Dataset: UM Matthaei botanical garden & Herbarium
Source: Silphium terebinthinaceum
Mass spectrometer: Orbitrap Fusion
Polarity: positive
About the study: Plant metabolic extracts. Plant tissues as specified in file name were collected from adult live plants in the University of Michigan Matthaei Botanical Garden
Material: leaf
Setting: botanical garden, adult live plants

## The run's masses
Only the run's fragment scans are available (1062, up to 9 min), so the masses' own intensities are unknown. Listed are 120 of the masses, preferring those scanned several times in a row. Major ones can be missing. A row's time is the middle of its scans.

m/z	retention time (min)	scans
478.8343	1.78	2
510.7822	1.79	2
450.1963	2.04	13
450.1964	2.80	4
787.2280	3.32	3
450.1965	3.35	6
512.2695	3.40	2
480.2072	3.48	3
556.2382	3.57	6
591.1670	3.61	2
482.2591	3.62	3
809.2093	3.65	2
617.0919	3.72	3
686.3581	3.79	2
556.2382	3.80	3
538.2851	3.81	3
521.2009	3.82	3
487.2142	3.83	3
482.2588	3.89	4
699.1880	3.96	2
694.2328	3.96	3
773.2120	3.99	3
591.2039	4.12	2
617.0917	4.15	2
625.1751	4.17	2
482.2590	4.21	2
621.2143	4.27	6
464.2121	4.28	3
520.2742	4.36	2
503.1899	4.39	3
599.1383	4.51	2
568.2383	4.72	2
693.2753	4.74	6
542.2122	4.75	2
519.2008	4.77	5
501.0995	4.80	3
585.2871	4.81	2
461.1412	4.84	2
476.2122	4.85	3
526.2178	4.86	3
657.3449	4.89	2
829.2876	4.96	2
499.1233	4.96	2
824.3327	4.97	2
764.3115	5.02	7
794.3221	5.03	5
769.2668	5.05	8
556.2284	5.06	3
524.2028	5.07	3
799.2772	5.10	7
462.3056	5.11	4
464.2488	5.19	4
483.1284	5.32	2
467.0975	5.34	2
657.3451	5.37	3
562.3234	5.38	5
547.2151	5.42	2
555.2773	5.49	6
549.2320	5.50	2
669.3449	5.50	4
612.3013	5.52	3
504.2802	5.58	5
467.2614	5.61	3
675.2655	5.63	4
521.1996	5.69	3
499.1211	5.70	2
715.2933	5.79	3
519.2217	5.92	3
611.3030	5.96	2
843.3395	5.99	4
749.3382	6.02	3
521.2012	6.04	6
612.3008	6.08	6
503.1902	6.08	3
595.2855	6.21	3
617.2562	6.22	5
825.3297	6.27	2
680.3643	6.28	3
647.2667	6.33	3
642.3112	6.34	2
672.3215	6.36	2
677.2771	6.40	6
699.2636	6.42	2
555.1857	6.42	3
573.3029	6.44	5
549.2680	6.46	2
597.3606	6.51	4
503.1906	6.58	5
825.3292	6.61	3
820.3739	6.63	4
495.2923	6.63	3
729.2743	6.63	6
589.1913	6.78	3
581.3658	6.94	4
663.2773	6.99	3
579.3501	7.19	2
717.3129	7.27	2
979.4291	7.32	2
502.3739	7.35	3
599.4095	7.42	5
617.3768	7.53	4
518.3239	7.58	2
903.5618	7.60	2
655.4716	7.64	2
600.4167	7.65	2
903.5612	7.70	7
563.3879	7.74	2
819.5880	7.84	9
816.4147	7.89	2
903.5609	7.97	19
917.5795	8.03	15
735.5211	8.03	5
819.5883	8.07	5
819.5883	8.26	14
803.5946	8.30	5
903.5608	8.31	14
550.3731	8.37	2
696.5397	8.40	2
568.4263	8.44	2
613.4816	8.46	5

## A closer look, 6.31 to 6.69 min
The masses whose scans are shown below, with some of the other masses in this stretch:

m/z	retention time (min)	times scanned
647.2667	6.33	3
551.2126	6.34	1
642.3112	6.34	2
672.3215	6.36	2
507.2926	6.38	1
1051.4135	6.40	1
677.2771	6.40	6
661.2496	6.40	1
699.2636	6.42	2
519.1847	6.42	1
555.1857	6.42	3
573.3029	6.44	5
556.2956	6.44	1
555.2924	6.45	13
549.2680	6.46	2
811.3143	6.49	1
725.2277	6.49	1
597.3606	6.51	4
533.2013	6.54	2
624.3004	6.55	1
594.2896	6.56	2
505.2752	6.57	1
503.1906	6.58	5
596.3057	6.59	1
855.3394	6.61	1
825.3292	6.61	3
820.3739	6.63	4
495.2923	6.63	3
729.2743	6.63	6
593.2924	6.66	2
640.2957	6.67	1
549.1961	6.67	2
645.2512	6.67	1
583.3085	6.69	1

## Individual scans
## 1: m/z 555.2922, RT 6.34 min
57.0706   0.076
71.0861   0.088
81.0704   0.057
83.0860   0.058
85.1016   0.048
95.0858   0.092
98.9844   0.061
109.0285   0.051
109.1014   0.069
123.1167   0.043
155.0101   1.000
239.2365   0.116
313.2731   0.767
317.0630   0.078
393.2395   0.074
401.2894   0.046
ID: Probably LPI 16:0, C25H49O12P, as [M+H-H2O]+. Confidence 0.72.
Peak formulas, by exact mass: 401.2894 C22H41O6+; 393.2395 C19H38O6P+; 317.0630 C9H18O10P+; 313.2731 C19H37O3+; 239.2365 C16H31O+; 155.0101 C3H8O5P+; 123.1167 C9H15+; 109.1014 C8H13+; 109.0285 C6H5O2+; 98.9844 H4O4P+; 95.0858 C7H11+; 85.1016 C6H13+; 83.0860 C6H11+; 81.0704 C6H9+; 71.0861 C5H11+; 57.0706 C4H9+

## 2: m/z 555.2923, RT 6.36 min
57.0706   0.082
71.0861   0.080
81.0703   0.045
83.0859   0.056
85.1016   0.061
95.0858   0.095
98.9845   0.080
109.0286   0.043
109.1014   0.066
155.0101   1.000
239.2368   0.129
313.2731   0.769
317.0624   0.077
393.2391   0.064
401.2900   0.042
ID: Probably LPI 16:0, C25H49O12P, as [M+H-H2O]+. Confidence 0.72.
Peak formulas, by exact mass: 401.2900 C22H41O6+; 393.2391 C19H38O6P+; 317.0624 C9H18O10P+; 313.2731 C19H37O3+; 239.2368 C16H31O+; 155.0101 C3H8O5P+; 109.1014 C8H13+; 109.0286 C6H5O2+; 98.9845 H4O4P+; 95.0858 C7H11+; 85.1016 C6H13+; 83.0859 C6H11+; 81.0703 C6H9+; 71.0861 C5H11+; 57.0706 C4H9+

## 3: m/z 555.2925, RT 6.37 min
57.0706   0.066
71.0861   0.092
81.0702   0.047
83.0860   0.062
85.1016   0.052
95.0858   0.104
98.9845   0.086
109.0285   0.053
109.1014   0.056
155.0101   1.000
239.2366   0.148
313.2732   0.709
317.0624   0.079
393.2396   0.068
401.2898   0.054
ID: Probably LPI 16:0, C25H49O12P, as [M+H-H2O]+. Confidence 0.72.
Peak formulas, by exact mass: 401.2898 C22H41O6+; 393.2396 C19H38O6P+; 317.0624 C9H18O10P+; 313.2732 C19H37O3+; 239.2366 C16H31O+; 155.0101 C3H8O5P+; 109.1014 C8H13+; 109.0285 C6H5O2+; 98.9845 H4O4P+; 95.0858 C7H11+; 85.1016 C6H13+; 83.0860 C6H11+; 81.0702 C6H9+; 71.0861 C5H11+; 57.0706 C4H9+

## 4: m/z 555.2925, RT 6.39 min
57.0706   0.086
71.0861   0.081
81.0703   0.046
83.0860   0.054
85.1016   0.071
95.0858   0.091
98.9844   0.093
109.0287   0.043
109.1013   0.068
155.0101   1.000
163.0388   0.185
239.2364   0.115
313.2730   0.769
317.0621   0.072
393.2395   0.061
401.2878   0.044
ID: Probably LPI 16:0, C25H49O12P, as [M+H-H2O]+. Confidence 0.72.
Peak formulas, by exact mass: 393.2395 C19H38O6P+; 317.0621 C9H18O10P+; 313.2730 C19H37O3+; 239.2364 C16H31O+; 163.0388 C9H7O3+; 155.0101 C3H8O5P+; 109.1013 C8H13+; 109.0287 C6H5O2+; 98.9844 H4O4P+; 95.0858 C7H11+; 85.1016 C6H13+; 83.0860 C6H11+; 81.0703 C6H9+; 71.0861 C5H11+; 57.0706 C4H9+

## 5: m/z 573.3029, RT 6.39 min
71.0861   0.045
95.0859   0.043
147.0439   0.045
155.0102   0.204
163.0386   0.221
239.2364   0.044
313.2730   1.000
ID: Probably LPI 16:0, C25H49O12P, as [M+H]+. Confidence 0.76.
Peak formulas, by exact mass: 313.2730 C19H37O3+; 239.2364 C16H31O+; 163.0386 C9H7O3+; 155.0102 C3H8O5P+; 147.0439 C9H7O2+; 95.0859 C7H11+; 71.0861 C5H11+

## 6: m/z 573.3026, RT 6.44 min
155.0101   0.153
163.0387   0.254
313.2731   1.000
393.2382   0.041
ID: [M+H]+ of LPI 16:0, C25H49O12P. Confidence 0.94.
Peak formulas, by exact mass: 313.2731 C19H37O3+; 163.0387 C9H7O3+; 155.0101 C3H8O5P+

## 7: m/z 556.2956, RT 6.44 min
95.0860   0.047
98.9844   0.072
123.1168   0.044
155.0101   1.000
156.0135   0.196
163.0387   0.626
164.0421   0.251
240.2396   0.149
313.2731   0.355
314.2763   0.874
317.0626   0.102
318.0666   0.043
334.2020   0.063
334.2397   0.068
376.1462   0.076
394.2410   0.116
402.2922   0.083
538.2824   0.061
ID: Probably LPI 16:0, C25H49O12P, as [M+H-H2O]+. The selected precursor is its M+1 isotope peak. Confidence 0.76.

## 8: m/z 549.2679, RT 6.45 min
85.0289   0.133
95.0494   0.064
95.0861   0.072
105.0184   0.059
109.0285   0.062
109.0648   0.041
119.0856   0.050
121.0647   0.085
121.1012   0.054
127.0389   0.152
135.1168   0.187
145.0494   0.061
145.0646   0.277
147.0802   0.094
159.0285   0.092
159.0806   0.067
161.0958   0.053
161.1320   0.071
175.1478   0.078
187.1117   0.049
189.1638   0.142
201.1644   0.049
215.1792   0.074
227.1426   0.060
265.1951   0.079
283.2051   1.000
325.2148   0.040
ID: Ion formula probably C29H41O10+. This scan alone may not settle the call. Confidence 0.87.
Peak formulas, by exact mass: 283.2051 C20H27O+; 265.1951 C20H25+; 227.1426 C16H19O+; 215.1792 C16H23+; 201.1644 C15H21+; 189.1638 C14H21+; 187.1117 C13H15O+; 175.1478 C13H19+; 161.1320 C12H17+; 161.0958 C11H13O+; 159.0806 C11H11O+; 159.0285 C6H7O5+; 147.0802 C10H11O+; 145.0646 C10H9O+; 145.0494 C6H9O4+; 135.1168 C10H15+; 127.0389 C6H7O3+; 121.1012 C9H13+; 121.0647 C8H9O+; 119.0856 C9H11+; 109.0648 C7H9O+; 109.0285 C6H5O2+; 105.0184 C3H5O4+; 95.0861 C7H11+; 95.0494 C6H7O+; 85.0289 C4H5O2+

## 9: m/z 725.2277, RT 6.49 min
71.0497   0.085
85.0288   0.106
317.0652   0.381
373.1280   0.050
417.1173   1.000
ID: C33H41O18+; most likely C33H40O18 as [M+H]+. No structure assigned. Confidence 0.92.
Peak formulas, by exact mass: 417.1173 C21H21O9+; 373.1280 C20H21O7+; 317.0652 C16H13O7+; 85.0288 C4H5O2+; 71.0497 C4H7O+

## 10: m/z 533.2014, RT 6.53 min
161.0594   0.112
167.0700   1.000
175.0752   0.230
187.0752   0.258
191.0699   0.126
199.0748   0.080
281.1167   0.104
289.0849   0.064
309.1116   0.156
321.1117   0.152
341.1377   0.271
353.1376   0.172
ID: [M+H-H2O]+ of C27H34O12; a weak lead is COc1cc(C2Oc3c(OC)cc(C=CCO)cc3C2COC2OC(CO)C(O)C(O)C2O)cc(OC)c1O or something close to it. Confidence 0.51. Likely class: 2-arylbenzofuran flavonoids.
Peak formulas, by exact mass: 353.1376 C21H21O5+; 341.1377 C20H21O5+; 321.1117 C20H17O4+; 309.1116 C19H17O4+; 289.0849 C19H13O3+; 281.1167 C18H17O3+; 199.0748 C13H11O2+; 191.0699 C11H11O3+; 187.0752 C12H11O2+; 175.0752 C11H11O2+; 167.0700 C9H11O3+; 161.0594 C10H9O2+

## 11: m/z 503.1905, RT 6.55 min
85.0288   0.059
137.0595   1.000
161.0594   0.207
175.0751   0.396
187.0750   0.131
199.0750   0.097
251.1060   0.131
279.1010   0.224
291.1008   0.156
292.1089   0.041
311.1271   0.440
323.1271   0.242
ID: Composition C26H31O10+; not identified further. Confidence 1.00.
Peak formulas, by exact mass: 323.1271 C20H19O4+; 311.1271 C19H19O4+; 291.1008 C19H15O3+; 279.1010 C18H15O3+; 251.1060 C17H15O2+; 199.0750 C13H11O2+; 187.0750 C12H11O2+; 175.0751 C11H11O2+; 161.0594 C10H9O2+; 137.0595 C8H9O2+; 85.0288 C4H5O2+

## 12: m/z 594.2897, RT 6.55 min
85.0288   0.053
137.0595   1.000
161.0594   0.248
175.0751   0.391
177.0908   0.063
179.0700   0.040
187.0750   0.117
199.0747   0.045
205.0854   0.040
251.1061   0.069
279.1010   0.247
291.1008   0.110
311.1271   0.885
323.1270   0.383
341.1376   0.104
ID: C30H44NO11+; most likely C30H40O11 as [M+NH4]+. No structure assigned. Confidence 0.98. Likely class: 2-arylbenzofuran flavonoids.
Candidates for C30H40O11 [M+NH4]+, with the chance of each: CCCCOCC=Cc1cc(OC)c2c(c1)C(CO)C(c1ccc(OC3OC(CO)C(O)C(O)C3O)c(OC)c1)O2 (in silico), p=0.12; not listed, p=0.88
Peak formulas, by exact mass: 341.1376 C20H21O5+; 323.1270 C20H19O4+; 311.1271 C19H19O4+; 291.1008 C19H15O3+; 279.1010 C18H15O3+; 251.1061 C17H15O2+; 205.0854 C12H13O3+; 199.0747 C13H11O2+; 187.0750 C12H11O2+; 179.0700 C10H11O3+; 177.0908 C11H13O2+; 175.0751 C11H11O2+; 161.0594 C10H9O2+; 137.0595 C8H9O2+; 85.0288 C4H5O2+

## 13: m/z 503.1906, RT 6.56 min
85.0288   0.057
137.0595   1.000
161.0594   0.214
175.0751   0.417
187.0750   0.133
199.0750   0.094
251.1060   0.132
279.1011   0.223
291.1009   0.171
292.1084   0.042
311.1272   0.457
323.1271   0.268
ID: Composition C26H31O10+; not identified further. Confidence 1.00.
Peak formulas, by exact mass: 323.1271 C20H19O4+; 311.1272 C19H19O4+; 291.1009 C19H15O3+; 279.1011 C18H15O3+; 251.1060 C17H15O2+; 199.0750 C13H11O2+; 187.0750 C12H11O2+; 175.0751 C11H11O2+; 161.0594 C10H9O2+; 137.0595 C8H9O2+; 85.0288 C4H5O2+

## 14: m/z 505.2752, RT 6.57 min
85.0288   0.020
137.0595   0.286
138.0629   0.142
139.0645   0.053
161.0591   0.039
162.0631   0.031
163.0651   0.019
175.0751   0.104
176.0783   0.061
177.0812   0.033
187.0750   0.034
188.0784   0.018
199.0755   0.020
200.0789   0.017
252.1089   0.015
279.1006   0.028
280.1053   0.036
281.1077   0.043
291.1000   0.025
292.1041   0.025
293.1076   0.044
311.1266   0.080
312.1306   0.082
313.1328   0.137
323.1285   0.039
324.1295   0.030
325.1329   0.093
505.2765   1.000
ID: By mass alone: 137.0595 C8H9O2+, 85.0288 C4H5O2+. Formula: undetermined. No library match.

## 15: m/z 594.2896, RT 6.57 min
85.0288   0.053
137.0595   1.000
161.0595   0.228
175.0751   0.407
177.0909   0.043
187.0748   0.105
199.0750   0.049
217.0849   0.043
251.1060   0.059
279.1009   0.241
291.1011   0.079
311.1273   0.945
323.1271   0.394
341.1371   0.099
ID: C30H44NO11+; most likely C30H40O11 as [M+NH4]+. No structure assigned. Confidence 0.98.
Candidates for C30H40O11 [M+NH4]+, with the chance of each: CCCCOCC=Cc1cc(OC)c2c(c1)C(CO)C(c1ccc(OC3OC(CO)C(O)C(O)C3O)c(OC)c1)O2 (in silico), p=0.12; not listed, p=0.88
Peak formulas, by exact mass: 323.1271 C20H19O4+; 311.1273 C19H19O4+; 291.1011 C19H15O3+; 279.1009 C18H15O3+; 251.1060 C17H15O2+; 217.0849 C13H13O3+; 199.0750 C13H11O2+; 187.0748 C12H11O2+; 177.0909 C11H13O2+; 175.0751 C11H11O2+; 161.0595 C10H9O2+; 137.0595 C8H9O2+; 85.0288 C4H5O2+

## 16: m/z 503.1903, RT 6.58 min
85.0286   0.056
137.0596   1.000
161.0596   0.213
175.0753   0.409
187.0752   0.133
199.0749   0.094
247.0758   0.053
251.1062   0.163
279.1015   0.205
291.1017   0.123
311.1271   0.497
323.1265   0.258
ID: Composition C26H31O10+; not identified further. Confidence 1.00.
Peak formulas, by exact mass: 311.1271 C19H19O4+; 291.1017 C19H15O3+; 279.1015 C18H15O3+; 251.1062 C17H15O2+; 247.0758 C17H11O2+; 199.0749 C13H11O2+; 187.0752 C12H11O2+; 175.0753 C11H11O2+; 161.0596 C10H9O2+; 137.0596 C8H9O2+; 85.0286 C4H5O2+

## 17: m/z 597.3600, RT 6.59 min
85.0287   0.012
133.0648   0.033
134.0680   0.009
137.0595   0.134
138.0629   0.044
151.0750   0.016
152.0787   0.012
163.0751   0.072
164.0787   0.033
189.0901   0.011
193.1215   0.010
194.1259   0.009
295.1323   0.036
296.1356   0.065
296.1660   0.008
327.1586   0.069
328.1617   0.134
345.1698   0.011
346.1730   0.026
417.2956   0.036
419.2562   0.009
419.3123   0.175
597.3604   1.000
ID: By mass alone: 85.0287 C4H5O2+. Formula: undetermined. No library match.

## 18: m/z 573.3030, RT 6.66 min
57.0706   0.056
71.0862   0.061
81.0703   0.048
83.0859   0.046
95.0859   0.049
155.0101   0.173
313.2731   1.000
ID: Probably LPI 16:0, C25H49O12P, as [M+H]+. Confidence 0.76.
Peak formulas, by exact mass: 313.2731 C19H37O3+; 155.0101 C3H8O5P+; 95.0859 C7H11+; 83.0859 C6H11+; 81.0703 C6H9+; 71.0862 C5H11+; 57.0706 C4H9+

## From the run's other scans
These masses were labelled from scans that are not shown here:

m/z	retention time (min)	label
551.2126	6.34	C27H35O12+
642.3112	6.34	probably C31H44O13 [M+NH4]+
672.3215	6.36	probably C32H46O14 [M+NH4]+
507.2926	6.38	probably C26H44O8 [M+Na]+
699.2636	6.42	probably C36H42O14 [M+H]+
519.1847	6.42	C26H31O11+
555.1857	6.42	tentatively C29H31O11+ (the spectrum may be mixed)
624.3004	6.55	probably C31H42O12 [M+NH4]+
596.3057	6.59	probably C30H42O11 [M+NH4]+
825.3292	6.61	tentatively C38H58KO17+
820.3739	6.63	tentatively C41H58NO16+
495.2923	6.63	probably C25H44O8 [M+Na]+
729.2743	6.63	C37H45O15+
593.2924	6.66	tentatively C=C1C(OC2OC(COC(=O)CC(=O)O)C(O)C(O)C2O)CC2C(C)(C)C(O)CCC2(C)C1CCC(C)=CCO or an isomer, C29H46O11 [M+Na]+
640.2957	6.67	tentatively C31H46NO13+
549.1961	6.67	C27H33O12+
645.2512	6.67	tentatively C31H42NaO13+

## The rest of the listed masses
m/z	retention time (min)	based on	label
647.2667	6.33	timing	probably [M+Na]+ of the molecule that gives 642.3112 (C31H44O13)
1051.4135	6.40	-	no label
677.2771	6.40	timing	probably [M+Na]+ of the molecule that gives 672.3215 (C32H46O14)
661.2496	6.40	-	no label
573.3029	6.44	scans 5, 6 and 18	likely LPI 16:0, C25H49O12P [M+H]+
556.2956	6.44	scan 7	perhaps an isotope peak of C25H48O11P+
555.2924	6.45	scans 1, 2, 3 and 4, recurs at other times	likely LPI 16:0, C25H49O12P [M+H-H2O]+ (perhaps background, or a peak's tail)
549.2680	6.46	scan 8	tentatively C29H41O10+
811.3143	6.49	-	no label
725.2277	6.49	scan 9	probably C33H40O18 [M+H]+
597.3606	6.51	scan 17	no label
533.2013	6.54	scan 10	tentatively COc1cc(C2Oc3c(OC)cc(C=CCO)cc3C2COC2OC(CO)C(O)C(O)C2O)cc(OC)c1O or an isomer, C27H34O12 [M+H-H2O]+
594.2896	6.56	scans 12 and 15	probably C30H40O11 [M+NH4]+
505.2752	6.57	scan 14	no label
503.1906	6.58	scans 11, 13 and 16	C26H31O10+
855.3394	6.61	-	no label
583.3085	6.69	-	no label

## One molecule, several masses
- At 6.34 min, 2 masses probably come from one molecule, C31H44O13: 642.3112 [M+NH4]+ and 647.2667 [M+Na]+.
- At 6.36 min, 2 masses probably come from one molecule, C32H46O14: 672.3215 [M+NH4]+ and 677.2771 [M+Na]+.